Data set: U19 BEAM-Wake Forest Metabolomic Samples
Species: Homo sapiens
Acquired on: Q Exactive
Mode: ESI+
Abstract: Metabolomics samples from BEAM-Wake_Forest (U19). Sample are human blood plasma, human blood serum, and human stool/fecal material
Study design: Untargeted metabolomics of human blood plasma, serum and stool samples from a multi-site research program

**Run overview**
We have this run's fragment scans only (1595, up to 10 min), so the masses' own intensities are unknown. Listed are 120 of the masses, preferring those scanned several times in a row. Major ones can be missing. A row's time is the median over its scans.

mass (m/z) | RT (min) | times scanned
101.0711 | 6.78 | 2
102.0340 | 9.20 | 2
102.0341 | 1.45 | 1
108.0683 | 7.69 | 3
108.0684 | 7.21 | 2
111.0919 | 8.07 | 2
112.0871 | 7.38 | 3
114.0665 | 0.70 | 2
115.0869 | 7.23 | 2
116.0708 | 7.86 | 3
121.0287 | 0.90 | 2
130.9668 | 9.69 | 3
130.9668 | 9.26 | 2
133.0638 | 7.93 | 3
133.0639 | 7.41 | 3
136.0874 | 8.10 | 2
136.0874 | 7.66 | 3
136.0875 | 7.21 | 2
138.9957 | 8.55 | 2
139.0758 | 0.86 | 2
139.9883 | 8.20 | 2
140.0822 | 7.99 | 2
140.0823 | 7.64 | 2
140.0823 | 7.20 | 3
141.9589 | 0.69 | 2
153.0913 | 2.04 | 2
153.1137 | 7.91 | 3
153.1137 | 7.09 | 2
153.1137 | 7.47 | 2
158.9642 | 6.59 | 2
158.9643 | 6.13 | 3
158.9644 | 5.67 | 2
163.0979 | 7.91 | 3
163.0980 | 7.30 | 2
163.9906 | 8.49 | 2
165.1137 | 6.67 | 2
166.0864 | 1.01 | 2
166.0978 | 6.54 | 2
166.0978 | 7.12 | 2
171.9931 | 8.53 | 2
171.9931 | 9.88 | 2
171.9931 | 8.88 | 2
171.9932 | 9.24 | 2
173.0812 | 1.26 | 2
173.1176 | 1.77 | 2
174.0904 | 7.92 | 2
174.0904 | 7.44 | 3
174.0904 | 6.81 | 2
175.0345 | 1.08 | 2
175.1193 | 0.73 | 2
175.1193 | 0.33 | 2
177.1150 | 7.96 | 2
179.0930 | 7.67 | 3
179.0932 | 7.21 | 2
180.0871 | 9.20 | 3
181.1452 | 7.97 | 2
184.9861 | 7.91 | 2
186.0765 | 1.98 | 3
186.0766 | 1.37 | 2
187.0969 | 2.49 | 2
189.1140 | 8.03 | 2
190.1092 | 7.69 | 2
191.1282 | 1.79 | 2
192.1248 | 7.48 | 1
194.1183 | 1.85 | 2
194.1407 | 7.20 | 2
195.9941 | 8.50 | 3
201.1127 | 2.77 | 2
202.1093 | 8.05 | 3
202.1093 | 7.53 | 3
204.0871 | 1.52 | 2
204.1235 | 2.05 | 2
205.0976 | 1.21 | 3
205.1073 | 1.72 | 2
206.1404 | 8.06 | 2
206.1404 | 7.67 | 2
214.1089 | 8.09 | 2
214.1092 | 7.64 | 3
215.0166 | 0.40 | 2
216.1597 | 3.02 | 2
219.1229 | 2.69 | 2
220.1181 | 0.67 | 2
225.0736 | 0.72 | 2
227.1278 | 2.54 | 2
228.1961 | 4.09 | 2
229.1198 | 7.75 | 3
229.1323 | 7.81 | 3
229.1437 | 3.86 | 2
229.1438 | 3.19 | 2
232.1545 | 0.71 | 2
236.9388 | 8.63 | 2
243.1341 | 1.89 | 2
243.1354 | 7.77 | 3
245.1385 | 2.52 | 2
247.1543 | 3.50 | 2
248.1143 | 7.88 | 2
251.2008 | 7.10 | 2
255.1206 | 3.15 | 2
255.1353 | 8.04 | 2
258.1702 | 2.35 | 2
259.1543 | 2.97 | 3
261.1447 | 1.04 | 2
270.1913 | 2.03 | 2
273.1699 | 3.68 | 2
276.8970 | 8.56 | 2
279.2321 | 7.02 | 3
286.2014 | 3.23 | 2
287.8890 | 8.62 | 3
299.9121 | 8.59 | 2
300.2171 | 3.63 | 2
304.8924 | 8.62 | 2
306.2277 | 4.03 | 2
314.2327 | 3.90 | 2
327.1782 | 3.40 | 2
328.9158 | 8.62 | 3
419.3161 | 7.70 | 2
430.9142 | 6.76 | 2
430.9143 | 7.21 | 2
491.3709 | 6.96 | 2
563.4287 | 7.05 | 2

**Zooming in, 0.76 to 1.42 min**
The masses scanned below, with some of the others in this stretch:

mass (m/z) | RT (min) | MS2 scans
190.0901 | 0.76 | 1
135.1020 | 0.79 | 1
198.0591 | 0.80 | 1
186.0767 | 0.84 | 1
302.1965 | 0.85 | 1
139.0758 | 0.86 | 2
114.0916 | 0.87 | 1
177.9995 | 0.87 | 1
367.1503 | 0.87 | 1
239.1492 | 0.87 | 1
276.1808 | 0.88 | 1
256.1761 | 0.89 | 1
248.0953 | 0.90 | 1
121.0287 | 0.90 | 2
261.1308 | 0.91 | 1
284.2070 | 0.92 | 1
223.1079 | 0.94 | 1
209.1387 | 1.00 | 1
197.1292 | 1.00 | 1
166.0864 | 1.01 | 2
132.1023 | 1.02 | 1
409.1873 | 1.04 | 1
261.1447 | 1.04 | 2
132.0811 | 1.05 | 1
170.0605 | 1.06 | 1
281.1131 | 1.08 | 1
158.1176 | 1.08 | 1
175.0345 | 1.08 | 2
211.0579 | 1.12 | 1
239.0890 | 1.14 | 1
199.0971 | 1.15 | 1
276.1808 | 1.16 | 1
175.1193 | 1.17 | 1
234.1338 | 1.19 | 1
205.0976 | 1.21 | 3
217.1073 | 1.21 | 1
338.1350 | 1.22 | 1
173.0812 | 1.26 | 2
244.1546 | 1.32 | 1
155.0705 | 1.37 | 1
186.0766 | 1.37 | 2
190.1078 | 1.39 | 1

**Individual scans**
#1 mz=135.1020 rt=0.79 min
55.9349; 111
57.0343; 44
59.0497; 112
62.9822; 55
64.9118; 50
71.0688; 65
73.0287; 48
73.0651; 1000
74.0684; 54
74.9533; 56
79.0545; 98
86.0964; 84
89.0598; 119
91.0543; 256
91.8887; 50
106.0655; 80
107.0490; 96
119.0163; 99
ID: Ion C6H15O3+, likely [M+H]+ of C6H14O3; structure open. Estimated probability 0.94.
Fragment ions: 89.0598: C4H9O2+ loss of C2H6O; 73.0651: C4H9O+ loss of C2H6O2; 73.0287: C3H5O2+; 59.0497: C3H7O+ loss of C3H8O2; 57.0343: C3H5O+
Ranked candidates for C6H14O3 [M+H]+: 2-(2-Ethoxyethoxy)ethanol, CCOCCOCCO: 62%; not listed: 38%

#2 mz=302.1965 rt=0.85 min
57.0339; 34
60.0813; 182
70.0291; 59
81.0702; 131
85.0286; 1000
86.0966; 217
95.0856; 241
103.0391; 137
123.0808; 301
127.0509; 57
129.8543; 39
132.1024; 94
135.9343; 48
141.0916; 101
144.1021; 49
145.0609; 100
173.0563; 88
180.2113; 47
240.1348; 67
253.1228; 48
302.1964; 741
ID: Level 3: CAR 8:1;O | C15H27NO5 | [M+H]+. The places of the oxygens and of any double bond are not determined.
Fragment ions: 302.1964: C15H28NO5+ precursor; 144.1021: C7H14NO2+; 141.0916: C8H13O2+; 132.1024: C6H14NO2+; 123.0808: C8H11O+; 103.0391: C4H7O3+; 95.0856: C7H11+; 86.0966: C5H12N+; 85.0286: C4H5O2+; 81.0702: C6H9+; 70.0291: C3H4NO+; 60.0813: C3H10N+

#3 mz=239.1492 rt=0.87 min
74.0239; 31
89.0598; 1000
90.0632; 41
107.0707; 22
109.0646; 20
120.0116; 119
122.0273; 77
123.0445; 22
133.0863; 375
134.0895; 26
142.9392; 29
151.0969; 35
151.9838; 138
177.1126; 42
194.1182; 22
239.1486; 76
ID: Ion C10H23O6+, likely [M+H]+ of C10H22O6; structure open. Estimated probability 0.96.
Fragment ions: 239.1486: C10H23O6+ precursor; 177.1126: C8H17O4+ loss of C2H6O2; 133.0863: C6H13O3+; 89.0598: C4H9O2+
Ranked candidates for C10H22O6 [M+H]+: pentaethylene glycol, OCCOCCOCCOCCOCCO: 44%; not listed: 56%

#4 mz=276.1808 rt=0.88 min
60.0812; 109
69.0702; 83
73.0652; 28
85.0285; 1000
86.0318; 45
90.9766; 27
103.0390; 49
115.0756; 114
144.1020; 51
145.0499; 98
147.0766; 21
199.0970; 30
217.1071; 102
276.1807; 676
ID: [M+H]+ of CAR 6:0;O, C13H25NO5 (rule-based lipid annotation).
Fragment ions: 276.1807: C13H26NO5+ precursor; 217.1071: C10H17O5+ loss of C3H9N; 145.0499: C6H9O4+; 144.1020: C7H14NO2+; 115.0756: C6H11O2+; 103.0390: C4H7O3+; 85.0285: C4H5O2+; 69.0702: C5H9+; 60.0812: C3H10N+

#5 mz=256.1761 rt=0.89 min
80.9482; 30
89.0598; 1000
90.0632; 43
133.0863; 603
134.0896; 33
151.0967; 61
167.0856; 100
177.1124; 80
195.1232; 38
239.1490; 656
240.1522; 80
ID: Elutes with scan 3, and together they fit one molecule, C10H22O6, as [M+H]+ there and [M+NH4]+ here. pentaethylene glycol, OCCOCCOCCOCCOCCO; C10H22O6, [M+NH4]+. No standard was run. Estimated probability 0.90.
Fragment ions: 239.1490: C10H23O6+ loss of NH3; 177.1124: C8H17O4+ (*CCOCCOCCOCCO); 151.0967: C6H15O4+ (*OCCOCCOCCO); 133.0863: C6H13O3+ (*CCOCCOCCO); 89.0598: C4H9O2+ (*CCOCCO)
Ranked candidates for C10H22O6 [M+NH4]+: pentaethylene glycol, OCCOCCOCCOCCOCCO: 90%; not listed: 10%

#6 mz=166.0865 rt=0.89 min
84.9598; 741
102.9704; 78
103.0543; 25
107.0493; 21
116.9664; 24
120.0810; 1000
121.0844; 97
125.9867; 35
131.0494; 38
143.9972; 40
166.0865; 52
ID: Ion formula C9H12NO2+; adduct and structure open. May be an in-source fragment. Estimated probability 1.00.
Fragment ions: 166.0865: C9H12NO2+ precursor; 120.0810: C8H10N+ loss of CH2O2

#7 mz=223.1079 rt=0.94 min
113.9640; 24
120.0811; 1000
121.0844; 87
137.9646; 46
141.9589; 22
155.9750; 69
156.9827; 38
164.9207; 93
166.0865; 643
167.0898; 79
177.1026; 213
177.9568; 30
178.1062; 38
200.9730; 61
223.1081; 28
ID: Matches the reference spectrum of Glycyl-L-phenylalanine. Formula C11H14N2O3, ion [M+H]+, structure C(Cc1ccccc1)(NC(=O)CN)C(=O)O.
Fragment ions: 223.1081: C11H15N2O3+ precursor; 177.1026: C10H13N2O+ loss of CH2O2; 166.0865: C9H12NO2+ (*NC(Cc1ccccc1)C(=O)O); 120.0811: C8H10N+ phenylalanine immonium

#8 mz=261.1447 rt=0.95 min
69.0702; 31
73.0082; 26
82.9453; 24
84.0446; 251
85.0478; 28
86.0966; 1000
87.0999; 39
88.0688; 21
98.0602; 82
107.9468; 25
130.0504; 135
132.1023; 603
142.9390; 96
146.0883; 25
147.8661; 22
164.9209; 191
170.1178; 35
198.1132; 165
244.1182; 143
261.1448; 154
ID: Level 2: gamma-Glutamylleucine | C11H20N2O5 | [M+H]+ | CC(C)CC(NC(=O)CCC(N)C(=O)O)C(=O)O No standard was run, so an isomer is possible.
Fragment ions: 261.1448: C11H21N2O5+ precursor; 244.1182: C11H18NO5+ loss of NH3; 198.1132: C10H16NO3+ loss of CH5NO2; 170.1178: C9H16NO2+ loss of C2H5NO3; 132.1023: C6H14NO2+; 130.0504: C5H8NO3+; 86.0966: C5H12N+; 84.0446: C4H6NO+

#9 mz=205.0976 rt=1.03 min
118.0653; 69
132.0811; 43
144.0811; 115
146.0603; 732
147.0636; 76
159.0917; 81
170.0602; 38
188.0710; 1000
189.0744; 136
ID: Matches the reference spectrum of Tryptophan. Formula C11H12N2O2, ion [M+H]+, structure NC(Cc1c[nH]c2ccccc12)C(=O)O. Ambiguous: O=C(O)CNCc1c[nH]c2ccccc12 fits too.
Fragment ions: 188.0710: C11H10NO2+ loss of NH3; 170.0602: C11H8NO+ loss of H2O + NH3; 159.0917: C10H11N2+ loss of CH2O2; 146.0603: C9H8NO+ loss of C2H5NO; 144.0811: C10H10N+ loss of CH3NO2; 132.0811: C9H10N+ loss of C2H3NO2; 118.0653: C8H8N+ loss of C3H5NO2

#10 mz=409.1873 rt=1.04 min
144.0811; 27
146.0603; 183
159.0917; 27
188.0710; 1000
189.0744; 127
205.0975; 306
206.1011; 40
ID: Ion formula C22H25N4O4+; adduct and structure open. Estimated probability 0.99.
Fragment ions: 205.0975: C11H13N2O2+; 188.0710: C11H10NO2+; 146.0603: C9H8NO+

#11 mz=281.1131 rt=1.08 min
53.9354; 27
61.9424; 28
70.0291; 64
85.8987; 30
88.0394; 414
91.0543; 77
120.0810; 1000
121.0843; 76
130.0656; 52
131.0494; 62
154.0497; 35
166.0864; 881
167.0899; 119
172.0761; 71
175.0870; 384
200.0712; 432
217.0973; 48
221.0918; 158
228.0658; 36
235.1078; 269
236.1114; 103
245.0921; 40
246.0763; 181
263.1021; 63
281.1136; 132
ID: Neutral formula C13H16N2O5 ([M+H]+); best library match Asp-Phe, SMILES NC(CC(=O)O)C(=O)NC(Cc1ccccc1)C(=O)O. Regioisomers cannot be ruled out by MS2.
Fragment ions: 281.1136: C13H17N2O5+ precursor; 263.1021: C13H15N2O4+ loss of H2O; 246.0763: C13H12NO4+ loss of H2O + NH3; 245.0921: C13H13N2O3+ loss of 2 H2O; 235.1078: C12H15N2O3+ loss of CH2O2; 228.0658: C13H10NO3+ loss of 2 H2O + NH3; 221.0918: C11H13N2O3+ (*C(N)C(=O)NC(Cc1ccccc1)C(=O)O); 217.0973: C12H13N2O2+ loss of CH2O2 + H2O; 200.0712: C12H10NO2+; 175.0870: C10H11N2O+; 172.0761: C11H10NO+; 166.0864: C9H12NO2+ (*NC(Cc1ccccc1)C(=O)O); 131.0494: C9H7O+; 130.0656: C9H8N+; 120.0810: C8H10N+ phenylalanine immonium; 91.0543: C7H7+ benzyl/tropylium; 88.0394: C3H6NO2+; 70.0291: C3H4NO+

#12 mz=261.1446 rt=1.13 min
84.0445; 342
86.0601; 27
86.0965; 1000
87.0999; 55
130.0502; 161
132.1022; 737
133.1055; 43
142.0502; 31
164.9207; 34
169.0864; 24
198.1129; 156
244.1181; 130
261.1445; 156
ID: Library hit: gamma-Glutamylleucine; C11H20N2O5; [M+H]+; CC(C)CC(NC(=O)CCC(N)C(=O)O)C(=O)O. A positional isomer or stereoisomer could give the same spectrum.
Fragment ions: 261.1445: C11H21N2O5+ precursor; 244.1181: C11H18NO5+ loss of NH3; 198.1129: C10H16NO3+ loss of CH5NO2; 169.0864: C9H13O3+ loss of C2H8N2O2; 142.0502: C6H8NO3+; 132.1022: C6H14NO2+; 130.0502: C5H8NO3+; 86.0965: C5H12N+; 86.0601: C4H8NO+; 84.0445: C4H6NO+

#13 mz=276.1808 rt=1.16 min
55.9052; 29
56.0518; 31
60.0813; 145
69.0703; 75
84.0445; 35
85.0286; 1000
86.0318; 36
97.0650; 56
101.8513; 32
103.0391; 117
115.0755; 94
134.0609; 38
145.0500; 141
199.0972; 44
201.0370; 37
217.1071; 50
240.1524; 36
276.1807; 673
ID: [M+H]+ of CAR 6:0;O, C13H25NO5 (rule-based lipid annotation).
Fragment ions: 276.1807: C13H26NO5+ precursor; 217.1071: C10H17O5+ loss of C3H9N; 199.0972: C10H15O4+; 145.0500: C6H9O4+; 115.0755: C6H11O2+; 103.0391: C4H7O3+; 97.0650: C6H9O+; 85.0286: C4H5O2+; 69.0703: C5H9+; 60.0813: C3H10N+

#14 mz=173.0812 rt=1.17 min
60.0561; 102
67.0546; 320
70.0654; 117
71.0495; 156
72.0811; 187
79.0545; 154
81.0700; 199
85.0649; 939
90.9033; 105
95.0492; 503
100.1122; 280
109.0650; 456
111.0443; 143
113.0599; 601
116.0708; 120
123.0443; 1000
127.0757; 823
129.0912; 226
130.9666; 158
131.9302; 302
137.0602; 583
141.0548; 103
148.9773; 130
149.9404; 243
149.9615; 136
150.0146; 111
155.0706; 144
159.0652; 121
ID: C8H13O4+ fits the precursor's mass; [M+H]+ of C8H12O4. Structure not assigned.
Fragment ions: 159.0652: C7H11O4+ loss of CH2; 155.0706: C8H11O3+ loss of H2O; 141.0548: C7H9O3+ loss of CH4O; 137.0602: C8H9O2+ loss of 2 H2O; 129.0912: C7H13O2+ loss of CO2; 127.0757: C7H11O2+ loss of CH2O2; 123.0443: C7H7O2+; 113.0599: C6H9O2+ loss of C2H4O2; 111.0443: C6H7O2+ loss of C2H6O2; 109.0650: C7H9O+ loss of CH2O2 + H2O; 95.0492: C6H7O+ loss of C2H6O3; 85.0649: C5H9O+ loss of C3H4O3; 81.0700: C6H9+ loss of C2H4O4; 79.0545: C6H7+ loss of C2H6O4; 71.0495: C4H7O+; 67.0546: C5H7+

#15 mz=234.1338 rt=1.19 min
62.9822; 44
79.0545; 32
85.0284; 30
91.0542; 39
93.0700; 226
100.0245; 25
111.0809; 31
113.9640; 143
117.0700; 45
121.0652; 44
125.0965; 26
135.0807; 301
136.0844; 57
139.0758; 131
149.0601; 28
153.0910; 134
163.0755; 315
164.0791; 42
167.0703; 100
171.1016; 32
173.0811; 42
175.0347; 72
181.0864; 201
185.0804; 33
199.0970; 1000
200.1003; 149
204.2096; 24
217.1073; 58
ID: Ion C10H20NO5+, likely [M+NH4]+ of C10H16O5; structure open. Estimated probability 0.95.
Fragment ions: 217.1073: C10H17O5+ loss of NH3; 199.0970: C10H15O4+ loss of H2O + NH3; 181.0864: C10H13O3+ loss of 2 H2O + NH3; 173.0811: C8H13O4+ loss of C2H7NO; 167.0703: C9H11O3+; 163.0755: C10H11O2+; 153.0910: C9H13O2+; 139.0758: C8H11O2+; 135.0807: C9H11O+; 121.0652: C8H9O+; 117.0700: C9H9+; 93.0700: C7H9+

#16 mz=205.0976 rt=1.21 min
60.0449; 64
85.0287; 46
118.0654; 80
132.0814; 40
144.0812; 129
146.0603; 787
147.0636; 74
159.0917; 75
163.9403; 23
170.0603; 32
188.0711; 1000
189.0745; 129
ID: Putatively Tryptophan (C11H12N2O2, [M+H]+): NC(Cc1c[nH]c2ccccc12)C(=O)O Alternative with the same formula: O=C(O)CNCc1c[nH]c2ccccc12.
Fragment ions: 188.0711: C11H10NO2+ loss of NH3; 170.0603: C11H8NO+ loss of H2O + NH3; 159.0917: C10H11N2+ loss of CH2O2; 146.0603: C9H8NO+ loss of C2H5NO; 144.0812: C10H10N+ loss of CH3NO2; 132.0814: C9H10N+ loss of C2H3NO2; 118.0654: C8H8N+ loss of C3H5NO2

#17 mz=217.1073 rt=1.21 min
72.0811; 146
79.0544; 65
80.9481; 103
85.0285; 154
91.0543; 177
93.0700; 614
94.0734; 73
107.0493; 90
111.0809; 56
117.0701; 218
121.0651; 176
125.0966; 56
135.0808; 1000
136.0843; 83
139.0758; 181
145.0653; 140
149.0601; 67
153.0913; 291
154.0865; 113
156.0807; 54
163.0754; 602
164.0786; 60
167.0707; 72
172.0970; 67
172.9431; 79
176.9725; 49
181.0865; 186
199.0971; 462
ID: Comes out with scan 15, and the two masses fit one molecule, C10H16O5, as [M+NH4]+ there and [M+H]+ here. That would make the ion C10H17O5+.
Fragment ions: 199.0971: C10H15O4+ loss of H2O; 181.0865: C10H13O3+ loss of 2 H2O; 167.0707: C9H11O3+; 163.0754: C10H11O2+ loss of 3 H2O; 153.0913: C9H13O2+ loss of CH2O2 + H2O; 149.0601: C9H9O2+; 145.0653: C10H9O+; 139.0758: C8H11O2+ loss of C2H6O3; 135.0808: C9H11O+; 125.0966: C8H13O+ loss of C2H4O4; 121.0651: C8H9O+; 117.0701: C9H9+; 111.0809: C7H11O+; 107.0493: C7H7O+; 93.0700: C7H9+; 91.0543: C7H7+; 85.0285: C4H5O2+; 79.0544: C6H7+

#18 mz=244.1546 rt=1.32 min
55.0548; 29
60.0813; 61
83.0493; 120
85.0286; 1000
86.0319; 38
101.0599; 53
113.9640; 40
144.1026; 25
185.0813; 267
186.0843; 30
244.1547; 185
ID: Ion formula C12H22NO4+; adduct and structure open. Estimated probability 1.00.
Fragment ions: 244.1547: C12H22NO4+ precursor; 185.0813: C9H13O4+ loss of C3H9N; 101.0599: C5H9O2+; 85.0286: C4H5O2+; 83.0493: C5H7O+; 60.0813: C3H10N+

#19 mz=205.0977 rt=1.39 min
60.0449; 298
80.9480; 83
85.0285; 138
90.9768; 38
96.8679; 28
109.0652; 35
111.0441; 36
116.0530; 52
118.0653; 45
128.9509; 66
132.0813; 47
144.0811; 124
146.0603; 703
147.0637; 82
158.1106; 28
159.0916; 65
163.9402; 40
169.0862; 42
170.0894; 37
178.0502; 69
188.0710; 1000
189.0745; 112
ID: [M+H]+ of C11H12N2O2. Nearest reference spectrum Tryptophan, NC(Cc1c[nH]c2ccccc12)C(=O)O; the fit is partial, so an isomer is as likely. Ambiguous: O=C(O)CNCc1c[nH]c2ccccc12 fits too.
Fragment ions: 188.0710: C11H10NO2+ loss of NH3; 159.0916: C10H11N2+ loss of CH2O2; 146.0603: C9H8NO+ loss of C2H5NO; 144.0811: C10H10N+ loss of CH3NO2; 132.0813: C9H10N+ loss of C2H3NO2; 118.0653: C8H8N+ loss of C3H5NO2

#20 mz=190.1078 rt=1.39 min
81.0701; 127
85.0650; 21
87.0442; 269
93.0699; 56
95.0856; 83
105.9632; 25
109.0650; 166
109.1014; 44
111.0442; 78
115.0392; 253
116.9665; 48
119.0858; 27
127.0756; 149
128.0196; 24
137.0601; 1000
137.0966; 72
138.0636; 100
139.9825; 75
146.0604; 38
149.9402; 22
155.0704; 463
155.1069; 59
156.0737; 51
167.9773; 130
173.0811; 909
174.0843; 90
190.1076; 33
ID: Ion C8H16NO4+, likely [M+NH4]+ of C8H12O4; structure open. Estimated probability 0.94.
Fragment ions: 190.1076: C8H16NO4+ precursor; 173.0811: C8H13O4+ loss of NH3; 155.0704: C8H11O3+ loss of H2O + NH3; 137.0601: C8H9O2+ loss of 2 H2O + NH3; 127.0756: C7H11O2+ loss of CH5NO2; 115.0392: C5H7O3+ loss of C3H9NO; 111.0442: C6H7O2+; 109.0650: C7H9O+; 95.0856: C7H11+ loss of CH5NO4; 93.0699: C7H9+; 87.0442: C4H7O2+; 81.0701: C6H9+

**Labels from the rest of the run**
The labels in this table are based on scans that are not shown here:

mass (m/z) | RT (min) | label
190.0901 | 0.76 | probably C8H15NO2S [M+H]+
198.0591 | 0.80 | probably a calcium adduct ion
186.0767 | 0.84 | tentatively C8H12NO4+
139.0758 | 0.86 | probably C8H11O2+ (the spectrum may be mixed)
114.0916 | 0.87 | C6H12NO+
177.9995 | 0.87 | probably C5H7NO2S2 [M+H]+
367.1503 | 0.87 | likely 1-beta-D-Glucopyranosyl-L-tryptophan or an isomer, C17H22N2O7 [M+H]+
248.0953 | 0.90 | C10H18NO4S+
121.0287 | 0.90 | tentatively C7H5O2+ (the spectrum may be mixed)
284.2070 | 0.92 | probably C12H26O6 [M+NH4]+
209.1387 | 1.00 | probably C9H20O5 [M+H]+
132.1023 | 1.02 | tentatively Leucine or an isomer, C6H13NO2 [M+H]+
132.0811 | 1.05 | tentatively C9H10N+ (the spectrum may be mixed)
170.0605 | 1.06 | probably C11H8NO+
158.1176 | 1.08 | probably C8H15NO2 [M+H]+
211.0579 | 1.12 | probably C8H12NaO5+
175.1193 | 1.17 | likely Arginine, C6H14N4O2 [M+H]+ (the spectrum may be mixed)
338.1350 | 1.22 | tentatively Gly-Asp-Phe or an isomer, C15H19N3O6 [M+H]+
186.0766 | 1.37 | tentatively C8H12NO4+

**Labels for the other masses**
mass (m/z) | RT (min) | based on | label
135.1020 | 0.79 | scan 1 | probably C6H14O3 [M+H]+
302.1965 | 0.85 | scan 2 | CAR 8:1;O, C15H27NO5 [M+H]+
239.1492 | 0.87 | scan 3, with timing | probably [M+H]+ of the molecule that gives 256.1761 (pentaethylene glycol), usually a lab contaminant
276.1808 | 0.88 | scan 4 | CAR 6:0;O, C13H25NO5 [M+H]+
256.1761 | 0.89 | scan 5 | pentaethylene glycol, C10H22O6 [M+NH4]+, usually a lab contaminant
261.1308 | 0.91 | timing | probably [M+Na]+ of the molecule that gives 256.1761 (pentaethylene glycol), usually a lab contaminant
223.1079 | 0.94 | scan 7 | putatively Glycyl-L-phenylalanine, C11H14N2O3 [M+H]+
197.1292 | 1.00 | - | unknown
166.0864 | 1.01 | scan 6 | C9H12NO2+
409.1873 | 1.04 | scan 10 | C22H25N4O4+
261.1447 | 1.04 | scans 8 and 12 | putatively gamma-Glutamylleucine or an isomer, C11H20N2O5 [M+H]+
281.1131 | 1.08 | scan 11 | putatively Asp-Phe, C13H16N2O5 [M+H]+
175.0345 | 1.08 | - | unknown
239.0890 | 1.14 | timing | probably [M+Na]+ of the molecule that gives 217.1073 (C10H16O5)
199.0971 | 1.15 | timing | probably [M+H-H2O]+ of the molecule that gives 217.1073 (C10H16O5)
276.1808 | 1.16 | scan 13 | CAR 6:0;O, C13H25NO5 [M+H]+
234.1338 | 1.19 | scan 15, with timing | probably [M+NH4]+ of the molecule that gives 217.1073 (C10H16O5)
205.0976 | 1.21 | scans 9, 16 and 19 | putatively Tryptophan or an isomer, C11H12N2O2 [M+H]+
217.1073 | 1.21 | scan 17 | probably C10H16O5 [M+H]+
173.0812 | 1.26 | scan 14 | probably C8H12O4 [M+H]+
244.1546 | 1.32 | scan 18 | C12H22NO4+
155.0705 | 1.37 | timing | probably [M+H-H2O]+ of the molecule that gives 190.1078 (C8H12O4)
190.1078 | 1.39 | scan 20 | probably C8H12O4 [M+NH4]+

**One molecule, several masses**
- At 0.89 min, 3 masses probably come from one molecule, pentaethylene glycol (C10H22O6), usually a lab contaminant: 256.1761 [M+NH4]+, 239.1492 [M+H]+ and 261.1308 [M+Na]+.
- At 1.21 min, 4 masses probably come from one molecule, C10H16O5: 217.1073 [M+H]+, 239.0890 [M+Na]+, 234.1338 [M+NH4]+ and 199.0971 [M+H-H2O]+.
- At 1.39 min, 2 masses probably come from one molecule, C8H12O4: 190.1078 [M+NH4]+ and 155.0705 [M+H-H2O]+.